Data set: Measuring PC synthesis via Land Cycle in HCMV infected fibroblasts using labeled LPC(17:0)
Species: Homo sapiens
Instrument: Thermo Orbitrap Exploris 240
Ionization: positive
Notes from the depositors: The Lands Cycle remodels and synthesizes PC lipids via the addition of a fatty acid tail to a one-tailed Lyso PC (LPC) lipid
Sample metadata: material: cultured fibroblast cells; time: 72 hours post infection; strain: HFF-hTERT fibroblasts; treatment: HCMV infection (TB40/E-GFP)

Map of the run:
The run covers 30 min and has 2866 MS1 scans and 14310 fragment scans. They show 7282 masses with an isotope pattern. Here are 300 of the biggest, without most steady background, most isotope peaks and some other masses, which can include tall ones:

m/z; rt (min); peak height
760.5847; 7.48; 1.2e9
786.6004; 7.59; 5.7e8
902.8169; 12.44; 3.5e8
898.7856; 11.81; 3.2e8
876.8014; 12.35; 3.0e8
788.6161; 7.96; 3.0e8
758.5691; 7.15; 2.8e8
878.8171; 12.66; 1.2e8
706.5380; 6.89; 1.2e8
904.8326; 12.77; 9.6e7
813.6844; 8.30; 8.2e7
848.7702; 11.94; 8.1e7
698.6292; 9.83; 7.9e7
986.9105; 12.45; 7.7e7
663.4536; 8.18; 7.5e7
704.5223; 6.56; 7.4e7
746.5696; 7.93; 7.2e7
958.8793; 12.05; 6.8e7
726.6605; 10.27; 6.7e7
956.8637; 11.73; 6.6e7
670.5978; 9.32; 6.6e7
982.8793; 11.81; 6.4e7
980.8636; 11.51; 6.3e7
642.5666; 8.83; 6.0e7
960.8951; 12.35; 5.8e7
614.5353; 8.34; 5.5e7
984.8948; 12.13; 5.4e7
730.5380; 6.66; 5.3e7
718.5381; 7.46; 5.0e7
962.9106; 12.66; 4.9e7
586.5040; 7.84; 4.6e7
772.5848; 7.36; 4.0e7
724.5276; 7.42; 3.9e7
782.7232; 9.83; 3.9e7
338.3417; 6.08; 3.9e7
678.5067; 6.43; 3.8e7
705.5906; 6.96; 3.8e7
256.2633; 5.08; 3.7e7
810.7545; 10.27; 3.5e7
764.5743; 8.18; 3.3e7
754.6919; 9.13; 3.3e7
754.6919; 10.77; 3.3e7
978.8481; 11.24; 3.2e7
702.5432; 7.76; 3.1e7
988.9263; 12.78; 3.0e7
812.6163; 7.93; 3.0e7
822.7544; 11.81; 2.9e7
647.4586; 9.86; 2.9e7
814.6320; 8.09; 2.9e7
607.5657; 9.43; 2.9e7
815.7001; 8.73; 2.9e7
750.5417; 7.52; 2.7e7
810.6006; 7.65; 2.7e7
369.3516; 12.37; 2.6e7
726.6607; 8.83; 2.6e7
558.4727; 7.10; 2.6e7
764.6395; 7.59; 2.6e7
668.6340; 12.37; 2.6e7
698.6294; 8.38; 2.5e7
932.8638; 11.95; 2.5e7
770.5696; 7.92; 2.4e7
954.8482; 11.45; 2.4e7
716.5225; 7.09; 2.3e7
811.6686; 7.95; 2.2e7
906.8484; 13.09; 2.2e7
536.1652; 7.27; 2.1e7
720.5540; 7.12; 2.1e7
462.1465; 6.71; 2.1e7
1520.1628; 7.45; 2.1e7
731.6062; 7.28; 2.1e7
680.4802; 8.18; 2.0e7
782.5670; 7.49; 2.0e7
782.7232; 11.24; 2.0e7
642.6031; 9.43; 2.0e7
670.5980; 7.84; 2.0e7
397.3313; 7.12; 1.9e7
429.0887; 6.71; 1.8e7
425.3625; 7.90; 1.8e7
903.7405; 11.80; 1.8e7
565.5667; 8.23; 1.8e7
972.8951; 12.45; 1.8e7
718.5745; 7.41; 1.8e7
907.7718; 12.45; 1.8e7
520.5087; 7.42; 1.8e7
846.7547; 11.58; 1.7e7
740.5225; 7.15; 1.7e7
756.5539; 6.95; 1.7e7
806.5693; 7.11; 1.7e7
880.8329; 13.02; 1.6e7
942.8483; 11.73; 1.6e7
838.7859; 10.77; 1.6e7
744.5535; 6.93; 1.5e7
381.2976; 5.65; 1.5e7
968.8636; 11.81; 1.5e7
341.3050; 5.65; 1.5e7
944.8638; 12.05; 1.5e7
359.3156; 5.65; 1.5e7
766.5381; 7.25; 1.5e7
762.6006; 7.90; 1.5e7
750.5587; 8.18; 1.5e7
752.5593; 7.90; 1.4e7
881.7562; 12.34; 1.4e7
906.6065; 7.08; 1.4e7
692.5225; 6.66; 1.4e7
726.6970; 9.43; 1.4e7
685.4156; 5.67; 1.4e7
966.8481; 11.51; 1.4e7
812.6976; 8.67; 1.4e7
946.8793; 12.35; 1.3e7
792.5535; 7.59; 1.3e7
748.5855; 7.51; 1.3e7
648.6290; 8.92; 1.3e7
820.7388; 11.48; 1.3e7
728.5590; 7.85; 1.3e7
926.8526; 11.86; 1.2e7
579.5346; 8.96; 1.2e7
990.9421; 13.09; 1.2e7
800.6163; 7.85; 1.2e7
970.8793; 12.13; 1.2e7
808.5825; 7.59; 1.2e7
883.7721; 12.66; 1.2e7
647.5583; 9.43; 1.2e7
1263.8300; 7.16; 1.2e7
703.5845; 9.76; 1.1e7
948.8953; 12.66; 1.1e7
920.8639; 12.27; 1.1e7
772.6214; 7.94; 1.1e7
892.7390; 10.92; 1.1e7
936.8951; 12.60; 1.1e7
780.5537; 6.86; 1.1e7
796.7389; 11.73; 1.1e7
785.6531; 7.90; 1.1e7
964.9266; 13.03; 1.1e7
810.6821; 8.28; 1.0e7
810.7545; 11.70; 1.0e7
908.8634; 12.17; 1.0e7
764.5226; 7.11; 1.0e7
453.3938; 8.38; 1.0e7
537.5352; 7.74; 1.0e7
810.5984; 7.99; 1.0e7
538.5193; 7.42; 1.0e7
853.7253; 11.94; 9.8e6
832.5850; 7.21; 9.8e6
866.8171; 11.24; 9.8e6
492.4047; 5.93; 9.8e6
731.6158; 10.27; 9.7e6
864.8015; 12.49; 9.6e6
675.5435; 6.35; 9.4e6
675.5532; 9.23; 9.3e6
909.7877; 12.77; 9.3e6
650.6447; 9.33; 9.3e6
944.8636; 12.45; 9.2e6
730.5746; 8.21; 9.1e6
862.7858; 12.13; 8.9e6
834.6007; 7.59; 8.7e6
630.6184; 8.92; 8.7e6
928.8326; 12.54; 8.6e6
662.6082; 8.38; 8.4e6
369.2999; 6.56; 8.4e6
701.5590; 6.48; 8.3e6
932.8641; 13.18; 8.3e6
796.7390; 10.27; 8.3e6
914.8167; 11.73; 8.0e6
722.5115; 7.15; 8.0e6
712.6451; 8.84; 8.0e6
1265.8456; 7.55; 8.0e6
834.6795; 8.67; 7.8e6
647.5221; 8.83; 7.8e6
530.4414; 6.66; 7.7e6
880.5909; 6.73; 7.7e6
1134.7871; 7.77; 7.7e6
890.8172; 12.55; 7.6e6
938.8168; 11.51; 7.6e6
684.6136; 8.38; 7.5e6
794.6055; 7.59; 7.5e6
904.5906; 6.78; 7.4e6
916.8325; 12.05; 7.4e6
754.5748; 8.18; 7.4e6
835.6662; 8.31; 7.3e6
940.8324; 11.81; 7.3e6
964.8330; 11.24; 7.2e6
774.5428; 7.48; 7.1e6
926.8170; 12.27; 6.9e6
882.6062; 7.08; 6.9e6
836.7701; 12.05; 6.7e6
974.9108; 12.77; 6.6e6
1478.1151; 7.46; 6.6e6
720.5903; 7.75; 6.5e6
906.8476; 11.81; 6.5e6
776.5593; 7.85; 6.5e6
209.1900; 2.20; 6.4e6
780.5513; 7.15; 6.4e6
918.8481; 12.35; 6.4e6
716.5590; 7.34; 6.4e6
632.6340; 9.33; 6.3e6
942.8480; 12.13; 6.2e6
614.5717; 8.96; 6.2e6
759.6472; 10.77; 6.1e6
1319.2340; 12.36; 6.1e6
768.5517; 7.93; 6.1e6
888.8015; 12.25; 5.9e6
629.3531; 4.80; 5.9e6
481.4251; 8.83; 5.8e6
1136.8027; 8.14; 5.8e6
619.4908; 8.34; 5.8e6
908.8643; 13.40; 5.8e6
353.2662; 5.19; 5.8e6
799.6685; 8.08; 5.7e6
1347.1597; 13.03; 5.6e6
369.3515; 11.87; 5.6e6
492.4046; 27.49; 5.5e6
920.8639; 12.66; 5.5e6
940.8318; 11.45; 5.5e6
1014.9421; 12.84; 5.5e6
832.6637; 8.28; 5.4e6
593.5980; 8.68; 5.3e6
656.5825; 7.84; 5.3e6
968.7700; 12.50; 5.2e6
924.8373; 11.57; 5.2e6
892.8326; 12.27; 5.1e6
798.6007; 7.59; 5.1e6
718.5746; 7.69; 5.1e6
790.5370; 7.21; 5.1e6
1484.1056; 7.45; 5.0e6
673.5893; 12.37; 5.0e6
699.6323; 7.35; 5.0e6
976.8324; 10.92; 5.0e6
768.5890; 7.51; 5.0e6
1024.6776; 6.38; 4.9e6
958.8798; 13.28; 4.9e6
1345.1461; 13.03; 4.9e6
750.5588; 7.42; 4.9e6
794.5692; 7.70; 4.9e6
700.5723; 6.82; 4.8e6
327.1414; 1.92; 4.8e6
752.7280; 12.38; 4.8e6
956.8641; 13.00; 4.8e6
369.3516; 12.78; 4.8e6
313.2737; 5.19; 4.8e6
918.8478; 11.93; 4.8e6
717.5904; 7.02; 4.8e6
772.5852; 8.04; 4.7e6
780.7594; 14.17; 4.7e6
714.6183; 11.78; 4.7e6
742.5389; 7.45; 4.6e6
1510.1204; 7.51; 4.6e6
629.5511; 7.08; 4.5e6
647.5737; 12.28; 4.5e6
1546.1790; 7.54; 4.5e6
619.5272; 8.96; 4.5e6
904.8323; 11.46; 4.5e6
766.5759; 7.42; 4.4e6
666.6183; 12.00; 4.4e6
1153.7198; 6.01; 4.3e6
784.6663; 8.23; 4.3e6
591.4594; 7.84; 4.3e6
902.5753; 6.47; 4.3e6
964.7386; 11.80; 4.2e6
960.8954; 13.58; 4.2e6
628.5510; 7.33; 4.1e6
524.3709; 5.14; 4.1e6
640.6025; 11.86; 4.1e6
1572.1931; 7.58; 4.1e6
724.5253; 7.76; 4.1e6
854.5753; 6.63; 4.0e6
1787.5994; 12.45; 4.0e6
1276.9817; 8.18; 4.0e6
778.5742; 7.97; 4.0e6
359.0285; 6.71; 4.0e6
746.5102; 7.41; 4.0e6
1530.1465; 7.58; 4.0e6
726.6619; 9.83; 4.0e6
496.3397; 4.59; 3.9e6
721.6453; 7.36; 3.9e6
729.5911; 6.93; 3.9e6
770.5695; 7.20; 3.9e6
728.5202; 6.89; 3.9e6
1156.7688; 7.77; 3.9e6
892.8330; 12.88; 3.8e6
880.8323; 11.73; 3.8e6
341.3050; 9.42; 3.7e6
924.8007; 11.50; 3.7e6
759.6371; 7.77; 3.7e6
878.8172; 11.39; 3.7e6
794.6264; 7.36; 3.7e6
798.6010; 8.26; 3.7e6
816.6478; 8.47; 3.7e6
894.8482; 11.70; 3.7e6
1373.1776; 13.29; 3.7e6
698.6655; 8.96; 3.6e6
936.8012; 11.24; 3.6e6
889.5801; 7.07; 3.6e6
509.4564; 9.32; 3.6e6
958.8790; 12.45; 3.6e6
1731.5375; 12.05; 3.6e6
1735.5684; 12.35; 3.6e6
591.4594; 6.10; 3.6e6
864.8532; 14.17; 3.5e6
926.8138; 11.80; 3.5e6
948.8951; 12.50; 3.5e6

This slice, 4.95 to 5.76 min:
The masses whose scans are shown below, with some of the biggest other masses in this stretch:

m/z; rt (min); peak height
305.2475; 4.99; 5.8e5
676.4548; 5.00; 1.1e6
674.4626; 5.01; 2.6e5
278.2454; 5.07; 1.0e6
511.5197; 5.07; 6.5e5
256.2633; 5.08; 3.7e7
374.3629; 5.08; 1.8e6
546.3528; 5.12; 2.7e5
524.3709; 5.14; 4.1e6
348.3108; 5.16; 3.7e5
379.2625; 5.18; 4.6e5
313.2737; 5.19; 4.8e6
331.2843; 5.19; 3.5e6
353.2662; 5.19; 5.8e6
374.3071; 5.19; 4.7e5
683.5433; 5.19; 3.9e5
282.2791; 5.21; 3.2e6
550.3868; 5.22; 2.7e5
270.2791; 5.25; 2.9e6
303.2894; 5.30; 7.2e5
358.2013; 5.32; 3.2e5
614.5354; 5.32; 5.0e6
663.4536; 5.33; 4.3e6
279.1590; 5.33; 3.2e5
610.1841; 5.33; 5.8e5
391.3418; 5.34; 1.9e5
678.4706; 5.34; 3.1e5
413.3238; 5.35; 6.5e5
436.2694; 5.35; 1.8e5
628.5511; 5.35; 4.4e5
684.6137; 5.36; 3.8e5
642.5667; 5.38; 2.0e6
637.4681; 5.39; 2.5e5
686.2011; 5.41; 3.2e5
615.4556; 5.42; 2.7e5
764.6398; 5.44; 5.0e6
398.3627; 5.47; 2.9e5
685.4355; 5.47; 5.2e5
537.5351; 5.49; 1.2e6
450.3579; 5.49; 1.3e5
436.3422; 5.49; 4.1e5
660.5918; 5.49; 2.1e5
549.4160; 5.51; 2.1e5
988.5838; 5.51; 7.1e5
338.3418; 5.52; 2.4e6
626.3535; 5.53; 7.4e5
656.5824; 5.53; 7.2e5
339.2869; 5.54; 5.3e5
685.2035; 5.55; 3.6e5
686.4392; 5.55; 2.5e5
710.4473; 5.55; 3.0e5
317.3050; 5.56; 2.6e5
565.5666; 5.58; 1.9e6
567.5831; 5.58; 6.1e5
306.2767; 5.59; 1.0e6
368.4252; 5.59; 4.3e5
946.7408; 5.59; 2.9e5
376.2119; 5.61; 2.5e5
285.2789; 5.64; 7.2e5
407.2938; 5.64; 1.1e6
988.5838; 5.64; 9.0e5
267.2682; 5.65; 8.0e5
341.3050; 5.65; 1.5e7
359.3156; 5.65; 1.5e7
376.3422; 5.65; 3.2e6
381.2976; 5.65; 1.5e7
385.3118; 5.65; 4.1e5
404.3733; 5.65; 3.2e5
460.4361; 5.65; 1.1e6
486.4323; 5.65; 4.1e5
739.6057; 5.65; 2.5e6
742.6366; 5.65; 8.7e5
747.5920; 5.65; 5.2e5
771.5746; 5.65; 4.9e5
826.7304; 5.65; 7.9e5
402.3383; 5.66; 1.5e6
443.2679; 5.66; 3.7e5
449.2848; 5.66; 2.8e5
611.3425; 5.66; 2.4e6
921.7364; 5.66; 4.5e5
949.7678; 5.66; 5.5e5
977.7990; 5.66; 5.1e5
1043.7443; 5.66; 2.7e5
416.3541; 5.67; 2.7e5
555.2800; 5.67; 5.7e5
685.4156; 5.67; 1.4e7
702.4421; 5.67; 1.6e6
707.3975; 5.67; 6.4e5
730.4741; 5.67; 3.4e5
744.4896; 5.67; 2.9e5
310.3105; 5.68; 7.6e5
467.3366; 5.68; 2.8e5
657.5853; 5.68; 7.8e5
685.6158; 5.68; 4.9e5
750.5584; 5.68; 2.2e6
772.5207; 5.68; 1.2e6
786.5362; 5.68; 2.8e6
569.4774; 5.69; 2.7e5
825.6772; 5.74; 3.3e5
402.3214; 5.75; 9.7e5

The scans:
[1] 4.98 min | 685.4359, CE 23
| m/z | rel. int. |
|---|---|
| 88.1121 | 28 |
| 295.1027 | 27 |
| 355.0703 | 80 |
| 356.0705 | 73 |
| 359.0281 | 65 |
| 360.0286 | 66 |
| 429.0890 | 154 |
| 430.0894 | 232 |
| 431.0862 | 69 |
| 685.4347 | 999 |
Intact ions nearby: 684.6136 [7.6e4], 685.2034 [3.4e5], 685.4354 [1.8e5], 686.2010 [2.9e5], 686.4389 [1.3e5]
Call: Likely siloxane background ion. The spectrum may be mixed.

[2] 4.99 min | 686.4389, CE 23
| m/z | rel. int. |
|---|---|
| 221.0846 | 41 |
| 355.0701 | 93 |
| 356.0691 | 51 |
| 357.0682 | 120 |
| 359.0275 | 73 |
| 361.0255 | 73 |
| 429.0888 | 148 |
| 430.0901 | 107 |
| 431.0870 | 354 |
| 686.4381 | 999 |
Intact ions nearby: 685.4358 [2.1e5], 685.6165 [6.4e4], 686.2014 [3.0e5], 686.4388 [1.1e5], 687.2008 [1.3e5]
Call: Ion formula probably C34H66NNaO9P+. This ion alone may not settle the call. The spectrum may be mixed.

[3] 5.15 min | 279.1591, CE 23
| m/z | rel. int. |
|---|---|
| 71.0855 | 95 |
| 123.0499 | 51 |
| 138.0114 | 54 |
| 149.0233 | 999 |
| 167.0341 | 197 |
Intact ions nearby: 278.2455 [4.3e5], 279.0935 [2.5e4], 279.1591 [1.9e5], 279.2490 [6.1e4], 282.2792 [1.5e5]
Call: Tentatively MEHP, CCCCC(CC)COC(=O)c1ccccc1C(=O)O or a related isomer (C16H22O4, [M+H]+). Class: Benzene and substituted derivatives.
Ranked candidates for C16H22O4 [M+H]+: MEHP, CCCCC(CC)COC(=O)c1ccccc1C(=O)O, p=33%; Octyl hydrogen phthalate, CCCCCCCCOC(=O)c1ccccc1C(=O)O, p=4%; other, p=63%
Annotated peaks: m/z 167.0341 C8H7O4+; m/z 149.0233 C8H5O3+; m/z 71.0855 C5H11+

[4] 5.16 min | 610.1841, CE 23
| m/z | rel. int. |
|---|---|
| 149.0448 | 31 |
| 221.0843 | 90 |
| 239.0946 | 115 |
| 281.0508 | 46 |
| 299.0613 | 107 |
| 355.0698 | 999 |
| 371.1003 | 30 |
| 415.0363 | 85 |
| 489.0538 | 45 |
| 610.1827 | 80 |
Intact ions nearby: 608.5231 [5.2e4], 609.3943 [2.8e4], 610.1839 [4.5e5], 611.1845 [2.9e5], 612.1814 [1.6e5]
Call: Likely siloxane background ion.

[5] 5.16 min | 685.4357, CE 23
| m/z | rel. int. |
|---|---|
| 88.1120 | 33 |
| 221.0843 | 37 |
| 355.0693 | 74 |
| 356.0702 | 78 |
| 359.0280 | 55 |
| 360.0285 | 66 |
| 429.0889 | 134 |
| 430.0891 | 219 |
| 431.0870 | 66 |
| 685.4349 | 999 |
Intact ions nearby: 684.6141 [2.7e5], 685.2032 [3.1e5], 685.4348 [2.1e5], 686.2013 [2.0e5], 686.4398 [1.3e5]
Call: Likely siloxane background ion. The spectrum may be mixed.

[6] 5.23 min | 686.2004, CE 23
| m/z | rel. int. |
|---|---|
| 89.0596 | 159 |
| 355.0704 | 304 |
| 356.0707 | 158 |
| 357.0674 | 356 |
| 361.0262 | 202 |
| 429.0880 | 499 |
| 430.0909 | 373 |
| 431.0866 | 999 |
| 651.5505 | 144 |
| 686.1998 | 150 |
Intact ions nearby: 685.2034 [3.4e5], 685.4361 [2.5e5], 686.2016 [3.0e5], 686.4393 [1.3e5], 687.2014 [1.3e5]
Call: Formula: undetermined. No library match.

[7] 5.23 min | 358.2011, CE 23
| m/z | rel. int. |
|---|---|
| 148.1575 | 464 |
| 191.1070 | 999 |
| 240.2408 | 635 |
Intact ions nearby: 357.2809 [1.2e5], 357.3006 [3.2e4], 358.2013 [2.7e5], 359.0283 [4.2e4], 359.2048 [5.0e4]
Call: Composition C21H28NO4+; not identified further.

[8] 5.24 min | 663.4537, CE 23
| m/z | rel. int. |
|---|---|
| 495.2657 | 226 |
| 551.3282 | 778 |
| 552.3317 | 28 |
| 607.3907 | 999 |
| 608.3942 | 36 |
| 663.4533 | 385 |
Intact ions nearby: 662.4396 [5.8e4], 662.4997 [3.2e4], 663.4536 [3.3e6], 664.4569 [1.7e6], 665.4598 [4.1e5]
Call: [M+H]+ of C42H63O4P, probably Tris(2,4-di-tert-butylphenyl)phosphate, CC(C)(C)c1ccc(OP(=O)(Oc2ccc(C(C)(C)C)cc2C(C)(C)C)Oc2ccc(C(C)(C)C)cc2C(C)(C)C)c(C(C)(C)C)c1. Class: Organic phosphoric acids and derivatives.
Ranked candidates for C42H63O4P [M+H]+: Tris(2,4-di-tert-butylphenyl)phosphate, CC(C)(C)c1ccc(OP(=O)(Oc2ccc(C(C)(C)C)cc2C(C)(C)C)Oc2ccc(C(C)(C)C)cc2C(C)(C)C)c(C(C)(C)C)c1, p=78%; other, p=22%
Annotated peaks: m/z 663.4533 C42H64O4P+ (precursor); m/z 607.3907 C38H56O4P+ (C4H8 lost); m/z 551.3282 C34H48O4P+; m/z 495.2657 C30H40O4P+

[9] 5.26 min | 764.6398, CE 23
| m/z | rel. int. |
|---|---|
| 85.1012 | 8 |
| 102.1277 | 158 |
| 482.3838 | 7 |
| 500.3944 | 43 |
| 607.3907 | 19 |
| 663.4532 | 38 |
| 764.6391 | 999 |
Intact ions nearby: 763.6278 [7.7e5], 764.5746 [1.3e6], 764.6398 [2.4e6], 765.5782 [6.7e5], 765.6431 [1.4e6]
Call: Formula: undetermined. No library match.

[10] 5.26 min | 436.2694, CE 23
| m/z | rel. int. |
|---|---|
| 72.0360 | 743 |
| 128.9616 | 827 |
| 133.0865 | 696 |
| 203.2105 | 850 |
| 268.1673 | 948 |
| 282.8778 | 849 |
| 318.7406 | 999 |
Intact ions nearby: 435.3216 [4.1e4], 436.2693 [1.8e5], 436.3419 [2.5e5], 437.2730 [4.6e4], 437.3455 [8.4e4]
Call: Ion formula probably C24H38NO6+. Much of the strong signal is not assigned to this ion. The spectrum may be mixed.

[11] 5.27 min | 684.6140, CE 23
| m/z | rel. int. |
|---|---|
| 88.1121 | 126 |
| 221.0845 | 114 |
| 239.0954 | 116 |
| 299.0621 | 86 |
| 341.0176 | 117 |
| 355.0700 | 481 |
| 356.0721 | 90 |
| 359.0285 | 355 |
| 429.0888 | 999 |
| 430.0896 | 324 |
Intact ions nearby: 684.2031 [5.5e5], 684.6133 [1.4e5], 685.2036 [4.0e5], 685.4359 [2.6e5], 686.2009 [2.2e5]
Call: Likely siloxane background ion. The spectrum may be mixed.

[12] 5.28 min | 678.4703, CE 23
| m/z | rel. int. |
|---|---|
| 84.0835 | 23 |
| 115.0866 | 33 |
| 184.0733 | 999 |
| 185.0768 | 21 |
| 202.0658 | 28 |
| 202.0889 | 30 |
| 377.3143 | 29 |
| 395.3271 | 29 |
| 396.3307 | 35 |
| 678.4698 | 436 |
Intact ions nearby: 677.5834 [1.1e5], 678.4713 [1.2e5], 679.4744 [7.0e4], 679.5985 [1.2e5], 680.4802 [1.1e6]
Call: Ion formula probably C35H69NO9P+.
Annotated peaks: m/z 678.4698 C35H69NO9P+ (precursor); m/z 184.0733 C5H15NO4P+

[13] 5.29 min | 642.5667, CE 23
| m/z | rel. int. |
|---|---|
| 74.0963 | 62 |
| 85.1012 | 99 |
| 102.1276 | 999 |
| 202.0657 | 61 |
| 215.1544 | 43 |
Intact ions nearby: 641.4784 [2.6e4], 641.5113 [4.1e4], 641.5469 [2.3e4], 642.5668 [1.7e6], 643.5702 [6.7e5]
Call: Ion formula probably C38H76NO6+. This ion alone may not settle the call.
Annotated peaks: m/z 102.1276 C6H16N+; m/z 85.1012 C6H13+; m/z 74.0963 C4H12N+

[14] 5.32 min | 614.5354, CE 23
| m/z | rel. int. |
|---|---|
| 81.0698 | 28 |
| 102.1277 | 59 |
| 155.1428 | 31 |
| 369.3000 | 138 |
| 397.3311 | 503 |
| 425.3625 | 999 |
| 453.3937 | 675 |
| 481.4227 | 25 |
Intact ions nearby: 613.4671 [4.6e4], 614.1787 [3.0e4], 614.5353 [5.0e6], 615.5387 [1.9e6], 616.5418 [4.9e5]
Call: Composition C36H72NO6+; not identified further. Class: Glycerolipids.
Annotated peaks: m/z 453.3937 C28H53O4+; m/z 425.3625 C26H49O4+; m/z 397.3311 C24H45O4+; m/z 369.3000 C22H41O4+

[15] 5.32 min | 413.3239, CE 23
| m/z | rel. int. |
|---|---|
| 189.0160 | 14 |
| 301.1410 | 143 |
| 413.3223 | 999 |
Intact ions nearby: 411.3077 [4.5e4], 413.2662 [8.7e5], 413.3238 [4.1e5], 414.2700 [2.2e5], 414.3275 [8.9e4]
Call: Composition C22H46NaO5+; not identified further. This ion alone may not settle the call. The spectrum may be mixed.

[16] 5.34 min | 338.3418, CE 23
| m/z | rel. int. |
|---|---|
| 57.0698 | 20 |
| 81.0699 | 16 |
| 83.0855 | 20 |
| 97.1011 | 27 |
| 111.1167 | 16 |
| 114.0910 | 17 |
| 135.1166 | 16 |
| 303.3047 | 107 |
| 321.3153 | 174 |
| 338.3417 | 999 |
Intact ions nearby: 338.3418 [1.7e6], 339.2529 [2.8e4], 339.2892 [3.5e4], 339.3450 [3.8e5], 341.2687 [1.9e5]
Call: Composition C22H44NO+; not identified further. Class: Fatty Acyls.
Annotated peaks: m/z 338.3417 C22H44NO+ (precursor); m/z 321.3153 C22H41O+ (NH3 lost); m/z 303.3047 C22H39+ (H2O + NH3 lost); m/z 135.1166 C10H15+; m/z 114.0910 C6H12NO+; m/z 111.1167 C8H15+; m/z 97.1011 C7H13+; m/z 83.0855 C6H11+; m/z 81.0699 C6H9+; m/z 57.0698 C4H9+

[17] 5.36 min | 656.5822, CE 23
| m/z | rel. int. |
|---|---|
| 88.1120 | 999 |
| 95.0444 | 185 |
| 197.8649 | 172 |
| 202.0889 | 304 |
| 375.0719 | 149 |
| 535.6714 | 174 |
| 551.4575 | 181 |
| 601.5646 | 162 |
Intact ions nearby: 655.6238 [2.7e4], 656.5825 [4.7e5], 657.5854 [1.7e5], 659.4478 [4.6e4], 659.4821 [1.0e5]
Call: Ion formula probably C39H78NO6+.

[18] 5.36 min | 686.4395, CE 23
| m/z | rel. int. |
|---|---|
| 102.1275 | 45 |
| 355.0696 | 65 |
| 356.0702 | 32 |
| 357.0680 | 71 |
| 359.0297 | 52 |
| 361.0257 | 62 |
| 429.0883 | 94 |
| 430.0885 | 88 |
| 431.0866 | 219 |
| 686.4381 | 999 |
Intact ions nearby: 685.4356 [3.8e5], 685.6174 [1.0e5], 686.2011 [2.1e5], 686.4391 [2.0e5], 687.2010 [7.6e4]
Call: Formula: undetermined. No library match. The spectrum may be mixed.

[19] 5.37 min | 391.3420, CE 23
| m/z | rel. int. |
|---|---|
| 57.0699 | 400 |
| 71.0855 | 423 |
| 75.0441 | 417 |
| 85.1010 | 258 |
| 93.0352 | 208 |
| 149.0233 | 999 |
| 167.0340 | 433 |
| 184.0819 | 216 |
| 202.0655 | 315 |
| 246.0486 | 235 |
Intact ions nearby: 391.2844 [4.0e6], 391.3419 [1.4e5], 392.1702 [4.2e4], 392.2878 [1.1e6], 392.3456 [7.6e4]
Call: Composition C22H47O5+; not identified further. This scan alone may not settle the call. The spectrum may be mixed.

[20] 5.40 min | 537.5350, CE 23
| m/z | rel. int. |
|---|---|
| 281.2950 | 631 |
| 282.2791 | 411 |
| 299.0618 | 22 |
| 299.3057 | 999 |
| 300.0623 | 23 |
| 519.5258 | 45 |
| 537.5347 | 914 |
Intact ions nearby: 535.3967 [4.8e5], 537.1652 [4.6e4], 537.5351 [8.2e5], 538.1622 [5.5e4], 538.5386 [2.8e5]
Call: Likely formula C34H68N2O2 ([M+H]+, ion C34H69N2O2+). Class: Fatty Acyls.
Ranked candidates for C34H68N2O2 [M+H]+: N-[2-(hexadecanoylamino)ethyl]hexadecanamide, CCCCCCCCCCCCCCCC(=O)NCCNC(=O)CCCCCCCCCCCCCCC, p=38%; other, p=62%
Annotated peaks: m/z 537.5347 C34H69N2O2+ (precursor); m/z 519.5258 C34H67N2O+ (H2O lost); m/z 299.3057 C18H39N2O+; m/z 282.2791 C18H36NO+; m/z 281.2950 C18H37N2+

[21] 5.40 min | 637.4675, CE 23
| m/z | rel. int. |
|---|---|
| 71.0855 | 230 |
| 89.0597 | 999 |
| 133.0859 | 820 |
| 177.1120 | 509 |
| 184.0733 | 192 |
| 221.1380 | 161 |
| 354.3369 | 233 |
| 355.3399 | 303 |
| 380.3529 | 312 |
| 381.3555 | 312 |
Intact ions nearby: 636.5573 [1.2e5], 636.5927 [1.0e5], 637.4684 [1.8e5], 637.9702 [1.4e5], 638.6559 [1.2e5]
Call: Ion formula probably C37H65O8+. This ion alone may not settle the call. The spectrum may be mixed.
Annotated peaks: m/z 71.0855 C5H11+

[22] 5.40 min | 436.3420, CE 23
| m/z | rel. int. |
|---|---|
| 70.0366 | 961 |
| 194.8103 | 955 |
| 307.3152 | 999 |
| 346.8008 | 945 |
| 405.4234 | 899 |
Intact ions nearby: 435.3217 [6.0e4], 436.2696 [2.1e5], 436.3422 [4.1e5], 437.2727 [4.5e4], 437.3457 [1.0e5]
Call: Ion formula probably C26H46NO4+.

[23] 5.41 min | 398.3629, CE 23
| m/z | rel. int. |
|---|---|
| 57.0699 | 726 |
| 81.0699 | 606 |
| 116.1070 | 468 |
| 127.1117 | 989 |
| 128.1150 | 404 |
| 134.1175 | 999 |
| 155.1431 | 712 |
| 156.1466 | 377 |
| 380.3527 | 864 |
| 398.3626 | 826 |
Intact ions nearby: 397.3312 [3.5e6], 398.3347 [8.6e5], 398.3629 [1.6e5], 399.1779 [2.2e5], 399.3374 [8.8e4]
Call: Mass differences fit H2O to 380.3527. Ranked ion formulas (unconfirmed): C24H48NO3+, score 0.97. If right, neutral C24H47NO3, [M+H]+. If C24H48NO3+: fragment formulas: 380.3527 C24H46NO2+, 155.1431 C10H19O+, 134.1175 C6H16NO2+, 127.1117 C8H15O+, 116.1070 C6H14NO+, 81.0699 C6H9+, 57.0699 C4H9+. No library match. The spectrum may be mixed.

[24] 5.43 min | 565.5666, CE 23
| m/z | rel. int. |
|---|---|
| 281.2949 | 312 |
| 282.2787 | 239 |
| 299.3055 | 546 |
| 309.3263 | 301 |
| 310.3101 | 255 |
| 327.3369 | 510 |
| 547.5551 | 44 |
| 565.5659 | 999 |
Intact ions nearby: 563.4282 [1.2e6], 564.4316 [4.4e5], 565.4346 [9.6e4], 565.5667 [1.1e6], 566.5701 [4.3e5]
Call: Composition C36H73N2O2+; not identified further.
Annotated peaks: m/z 565.5659 C36H73N2O2+ (precursor); m/z 547.5551 C36H71N2O+ (H2O lost); m/z 327.3369 C20H43N2O+; m/z 310.3101 C20H40NO+; m/z 309.3263 C20H41N2+; m/z 299.3055 C18H39N2O+; m/z 282.2787 C18H36NO+; m/z 281.2949 C18H37N2+

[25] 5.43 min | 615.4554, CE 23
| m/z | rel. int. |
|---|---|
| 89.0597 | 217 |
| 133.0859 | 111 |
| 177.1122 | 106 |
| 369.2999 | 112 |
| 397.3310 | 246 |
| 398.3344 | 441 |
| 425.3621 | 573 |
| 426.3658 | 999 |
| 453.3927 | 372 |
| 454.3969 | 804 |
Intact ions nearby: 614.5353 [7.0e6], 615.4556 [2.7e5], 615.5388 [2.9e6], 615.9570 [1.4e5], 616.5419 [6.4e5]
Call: Formula: undetermined. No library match. The spectrum may be mixed.

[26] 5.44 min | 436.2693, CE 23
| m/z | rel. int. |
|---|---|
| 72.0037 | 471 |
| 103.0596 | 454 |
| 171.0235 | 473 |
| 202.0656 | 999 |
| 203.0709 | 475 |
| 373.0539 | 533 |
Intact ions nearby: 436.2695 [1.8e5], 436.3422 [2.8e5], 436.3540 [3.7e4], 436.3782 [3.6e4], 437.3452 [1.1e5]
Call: Ion formula probably C24H38NO6+. This scan alone may not settle the call. The spectrum may be mixed.
Annotated peaks: m/z 202.0656 C15H8N+

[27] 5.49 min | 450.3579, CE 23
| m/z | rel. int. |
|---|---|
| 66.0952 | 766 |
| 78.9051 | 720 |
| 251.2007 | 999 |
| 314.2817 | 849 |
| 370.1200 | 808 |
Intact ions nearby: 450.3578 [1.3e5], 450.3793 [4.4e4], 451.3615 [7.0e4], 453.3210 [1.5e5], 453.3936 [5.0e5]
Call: Ion formula probably C27H48NO4+.

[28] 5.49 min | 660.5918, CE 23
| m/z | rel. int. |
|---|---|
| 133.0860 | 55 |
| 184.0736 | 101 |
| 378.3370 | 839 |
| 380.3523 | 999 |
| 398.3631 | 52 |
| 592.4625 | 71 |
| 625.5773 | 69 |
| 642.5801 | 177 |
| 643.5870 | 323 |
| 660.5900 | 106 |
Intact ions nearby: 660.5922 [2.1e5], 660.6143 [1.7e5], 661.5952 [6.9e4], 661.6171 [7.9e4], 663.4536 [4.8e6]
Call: Likely formula C42H77NO4 ([M+H]+, ion C42H78NO4+). Class: Fatty Acyls.
Ranked candidates for C42H77NO4 [M+H]+: CCCCCC=CCC=CCCCCCCCC(=O)OCC(CCN(C)C)OC(=O)CCCCCCCC=CCCCCCCCC (in silico), p=17%; other, p=83%
Annotated peaks: m/z 660.5900 C42H78NO4+ (precursor); m/z 642.5801 C42H76NO3+ (H2O lost); m/z 398.3631 C24H48NO3+; m/z 380.3523 C24H46NO2+; m/z 378.3370 C24H44NO2+

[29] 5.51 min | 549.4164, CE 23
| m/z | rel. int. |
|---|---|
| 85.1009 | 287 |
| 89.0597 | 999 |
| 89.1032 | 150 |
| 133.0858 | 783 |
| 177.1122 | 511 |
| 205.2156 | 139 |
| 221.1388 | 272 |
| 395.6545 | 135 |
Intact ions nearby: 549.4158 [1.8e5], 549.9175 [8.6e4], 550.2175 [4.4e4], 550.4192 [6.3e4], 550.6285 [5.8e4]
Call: Formula: undetermined. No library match.

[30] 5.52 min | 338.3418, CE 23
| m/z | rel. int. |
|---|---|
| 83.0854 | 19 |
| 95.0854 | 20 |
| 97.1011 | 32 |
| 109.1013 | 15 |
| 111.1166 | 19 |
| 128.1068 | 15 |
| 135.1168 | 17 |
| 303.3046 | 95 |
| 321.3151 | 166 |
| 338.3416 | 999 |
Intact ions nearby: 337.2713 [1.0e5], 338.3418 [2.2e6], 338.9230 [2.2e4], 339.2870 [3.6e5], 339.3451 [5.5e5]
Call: Composition C22H44NO+; not identified further. Class: Fatty Acyls.
Annotated peaks: m/z 338.3416 C22H44NO+ (precursor); m/z 321.3151 C22H41O+ (NH3 lost); m/z 303.3046 C22H39+ (H2O + NH3 lost); m/z 135.1168 C10H15+; m/z 128.1068 C7H14NO+; m/z 111.1166 C8H15+; m/z 109.1013 C8H13+; m/z 97.1011 C7H13+; m/z 95.0854 C7H11+; m/z 83.0854 C6H11+

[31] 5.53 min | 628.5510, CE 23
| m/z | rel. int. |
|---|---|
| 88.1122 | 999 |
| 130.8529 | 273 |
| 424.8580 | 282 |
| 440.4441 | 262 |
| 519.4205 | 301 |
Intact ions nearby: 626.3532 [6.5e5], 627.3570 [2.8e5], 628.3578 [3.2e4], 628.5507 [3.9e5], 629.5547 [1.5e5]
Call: Ion formula probably C37H74NO6+.

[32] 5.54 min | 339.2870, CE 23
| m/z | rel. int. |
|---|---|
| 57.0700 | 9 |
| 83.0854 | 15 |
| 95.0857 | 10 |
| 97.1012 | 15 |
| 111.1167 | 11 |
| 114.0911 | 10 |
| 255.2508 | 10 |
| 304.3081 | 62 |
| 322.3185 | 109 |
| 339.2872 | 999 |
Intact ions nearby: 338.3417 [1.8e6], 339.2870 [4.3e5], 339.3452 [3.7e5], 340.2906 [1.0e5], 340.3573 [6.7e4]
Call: Formula: undetermined. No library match.

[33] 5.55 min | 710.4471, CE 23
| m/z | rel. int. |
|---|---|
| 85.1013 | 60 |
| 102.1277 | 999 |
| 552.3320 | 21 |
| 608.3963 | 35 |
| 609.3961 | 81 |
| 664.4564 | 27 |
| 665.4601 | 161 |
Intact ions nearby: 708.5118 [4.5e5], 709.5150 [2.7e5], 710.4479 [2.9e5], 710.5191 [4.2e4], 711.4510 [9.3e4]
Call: Formula: undetermined. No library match.

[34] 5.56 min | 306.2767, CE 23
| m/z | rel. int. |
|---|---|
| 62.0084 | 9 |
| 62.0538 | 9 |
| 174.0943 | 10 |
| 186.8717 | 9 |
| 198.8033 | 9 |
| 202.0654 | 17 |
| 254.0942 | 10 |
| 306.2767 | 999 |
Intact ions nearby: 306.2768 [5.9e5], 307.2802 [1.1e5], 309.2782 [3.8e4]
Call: Composition C18H37NNaO+; not identified further. This ion alone may not settle the call.

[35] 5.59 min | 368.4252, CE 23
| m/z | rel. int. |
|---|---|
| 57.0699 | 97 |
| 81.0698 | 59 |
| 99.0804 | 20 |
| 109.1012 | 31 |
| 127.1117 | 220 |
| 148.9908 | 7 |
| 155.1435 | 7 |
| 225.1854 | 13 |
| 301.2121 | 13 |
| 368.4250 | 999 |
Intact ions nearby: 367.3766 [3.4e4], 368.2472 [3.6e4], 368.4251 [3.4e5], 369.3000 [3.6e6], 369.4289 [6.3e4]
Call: Ion formula probably C25H54N+. This scan alone may not settle the call.

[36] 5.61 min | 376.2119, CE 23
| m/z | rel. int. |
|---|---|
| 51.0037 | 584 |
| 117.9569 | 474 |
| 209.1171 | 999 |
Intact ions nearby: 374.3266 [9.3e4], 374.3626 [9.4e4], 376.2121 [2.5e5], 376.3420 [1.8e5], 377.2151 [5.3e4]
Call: Ion formula probably C21H30NO5+. This ion alone may not settle the call.

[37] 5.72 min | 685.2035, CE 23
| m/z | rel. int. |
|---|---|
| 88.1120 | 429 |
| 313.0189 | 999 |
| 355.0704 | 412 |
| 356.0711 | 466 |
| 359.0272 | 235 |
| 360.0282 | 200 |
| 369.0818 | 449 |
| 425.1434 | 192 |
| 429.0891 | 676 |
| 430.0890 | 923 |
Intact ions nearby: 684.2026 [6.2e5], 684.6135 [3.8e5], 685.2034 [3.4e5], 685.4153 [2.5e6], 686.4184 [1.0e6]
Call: Likely siloxane background ion. This scan alone may not settle the call. The spectrum may be mixed.

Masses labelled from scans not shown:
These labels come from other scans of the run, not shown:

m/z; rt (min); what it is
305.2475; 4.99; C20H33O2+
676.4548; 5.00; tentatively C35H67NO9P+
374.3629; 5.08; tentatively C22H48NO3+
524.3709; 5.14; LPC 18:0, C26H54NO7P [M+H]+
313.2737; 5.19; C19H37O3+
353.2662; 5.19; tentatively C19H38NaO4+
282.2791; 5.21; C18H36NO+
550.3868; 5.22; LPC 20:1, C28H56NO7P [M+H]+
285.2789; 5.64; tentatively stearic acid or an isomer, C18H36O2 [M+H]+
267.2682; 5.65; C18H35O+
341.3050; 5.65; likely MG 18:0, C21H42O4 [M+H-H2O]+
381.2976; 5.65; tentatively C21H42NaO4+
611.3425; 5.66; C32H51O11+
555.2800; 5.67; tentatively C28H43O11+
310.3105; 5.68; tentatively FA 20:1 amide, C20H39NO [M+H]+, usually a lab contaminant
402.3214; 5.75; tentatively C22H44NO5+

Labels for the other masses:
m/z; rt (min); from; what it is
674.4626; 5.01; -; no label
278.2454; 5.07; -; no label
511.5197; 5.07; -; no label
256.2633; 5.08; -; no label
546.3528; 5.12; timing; probably [M+Na]+ of the molecule that gives 524.3709 (LPC 18:0)
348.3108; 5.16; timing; probably [M+NH4]+ of the molecule that gives 353.2662 (tentatively C19H38O4)
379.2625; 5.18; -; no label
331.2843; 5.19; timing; probably [M+H]+ of the molecule that gives 353.2662 (tentatively C19H38O4)
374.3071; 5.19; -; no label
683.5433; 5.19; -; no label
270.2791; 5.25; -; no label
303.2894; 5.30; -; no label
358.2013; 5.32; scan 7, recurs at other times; probably C21H28NO4+ (perhaps background, or a peak's tail)
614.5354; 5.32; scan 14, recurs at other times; C36H72NO6+ (perhaps background, or a peak's tail)
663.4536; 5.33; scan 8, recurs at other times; likely Tris(2,4-di-tert-butylphenyl)phosphate, C42H63O4P [M+H]+, usually a lab contaminant (perhaps background, or a peak's tail)
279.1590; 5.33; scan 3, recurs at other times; tentatively MEHP or an isomer, C16H22O4 [M+H]+, usually a lab contaminant (perhaps background, or a peak's tail)
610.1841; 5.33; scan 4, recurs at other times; probably a siloxane background ion (perhaps background, or a peak's tail)
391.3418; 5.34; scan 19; probably C22H47O5+ (the spectrum may be mixed)
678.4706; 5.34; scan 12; tentatively C35H69NO9P+
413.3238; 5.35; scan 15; probably C22H46NaO5+ (the spectrum may be mixed)
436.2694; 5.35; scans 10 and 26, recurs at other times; tentatively C24H38NO6+ (the spectrum may be mixed) (perhaps background, or a peak's tail)
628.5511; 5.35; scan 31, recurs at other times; tentatively C37H74NO6+ (perhaps background, or a peak's tail)
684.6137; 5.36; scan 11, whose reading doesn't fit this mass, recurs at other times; no label (perhaps background, or a peak's tail)
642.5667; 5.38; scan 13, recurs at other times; tentatively C38H76NO6+ (perhaps background, or a peak's tail)
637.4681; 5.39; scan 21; tentatively C37H65O8+ (the spectrum may be mixed)
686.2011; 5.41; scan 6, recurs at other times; no label (perhaps background, or a peak's tail)
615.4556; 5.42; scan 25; no label
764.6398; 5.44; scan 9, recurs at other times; no label (perhaps background, or a peak's tail)
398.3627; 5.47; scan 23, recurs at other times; no label (perhaps background, or a peak's tail)
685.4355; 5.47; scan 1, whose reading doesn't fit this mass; no label
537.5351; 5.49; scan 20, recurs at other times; probably C34H68N2O2 [M+H]+ (perhaps background, or a peak's tail)
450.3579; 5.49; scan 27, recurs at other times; tentatively C27H48NO4+ (perhaps background, or a peak's tail)
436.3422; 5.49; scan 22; tentatively C26H46NO4+
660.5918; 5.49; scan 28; probably C42H77NO4 [M+H]+
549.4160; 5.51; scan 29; no label
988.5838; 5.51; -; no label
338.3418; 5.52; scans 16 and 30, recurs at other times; C22H44NO+ (perhaps background, or a peak's tail)
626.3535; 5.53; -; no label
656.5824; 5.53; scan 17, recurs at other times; tentatively C39H78NO6+ (perhaps background, or a peak's tail)
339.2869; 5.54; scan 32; no label
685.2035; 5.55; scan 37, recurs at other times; probably a siloxane background ion (perhaps background, or a peak's tail)
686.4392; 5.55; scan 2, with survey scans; probably an isotope peak of 685.4355, and not the ion that its scan alone suggests
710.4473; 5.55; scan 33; no label
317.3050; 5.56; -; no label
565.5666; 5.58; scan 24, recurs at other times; C36H73N2O2+ (perhaps background, or a peak's tail)
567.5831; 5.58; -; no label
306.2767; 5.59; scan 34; probably C18H37NNaO+
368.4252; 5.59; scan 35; tentatively C25H54N+
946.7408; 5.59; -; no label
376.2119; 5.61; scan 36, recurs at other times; tentatively C21H30NO5+ (perhaps background, or a peak's tail)
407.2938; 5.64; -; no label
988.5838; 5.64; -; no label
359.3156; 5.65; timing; probably [M+H]+ of the molecule that gives 381.2976 (tentatively C21H42O4)
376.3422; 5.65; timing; probably [M+NH4]+ of the molecule that gives 381.2976 (tentatively C21H42O4)
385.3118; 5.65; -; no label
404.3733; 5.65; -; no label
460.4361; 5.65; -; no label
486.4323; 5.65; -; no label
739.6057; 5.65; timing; probably [2M+Na]+ of the molecule that gives 341.3050 (likely MG 18:0)
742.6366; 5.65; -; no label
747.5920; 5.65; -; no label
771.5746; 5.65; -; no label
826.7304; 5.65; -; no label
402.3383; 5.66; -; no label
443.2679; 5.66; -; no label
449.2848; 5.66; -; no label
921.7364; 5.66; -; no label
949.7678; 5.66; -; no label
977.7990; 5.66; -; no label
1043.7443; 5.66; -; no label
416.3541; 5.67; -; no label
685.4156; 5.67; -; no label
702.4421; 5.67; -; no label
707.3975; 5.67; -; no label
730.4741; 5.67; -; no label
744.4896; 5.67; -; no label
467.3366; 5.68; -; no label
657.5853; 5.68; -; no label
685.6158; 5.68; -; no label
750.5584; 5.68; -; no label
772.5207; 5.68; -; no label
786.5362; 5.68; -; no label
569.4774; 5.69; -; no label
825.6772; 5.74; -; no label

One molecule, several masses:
- At 5.14 min, 2 masses probably come from one molecule, LPC 18:0 (C26H54NO7P): 524.3709 [M+H]+ and 546.3528 [M+Na]+.
- At 5.19 min, 3 masses probably come from one molecule, C19H38O4: 353.2662 [M+Na]+, 331.2843 [M+H]+ and 348.3108 [M+NH4]+.
- At 5.65 min, 2 masses probably come from one molecule, likely MG 18:0 (C21H42O4): 341.3050 [M+H-H2O]+ and 739.6057 [2M+Na]+.
- At 5.65 min, 3 masses probably come from one molecule, C21H42O4: 381.2976 [M+Na]+, 359.3156 [M+H]+ and 376.3422 [M+NH4]+.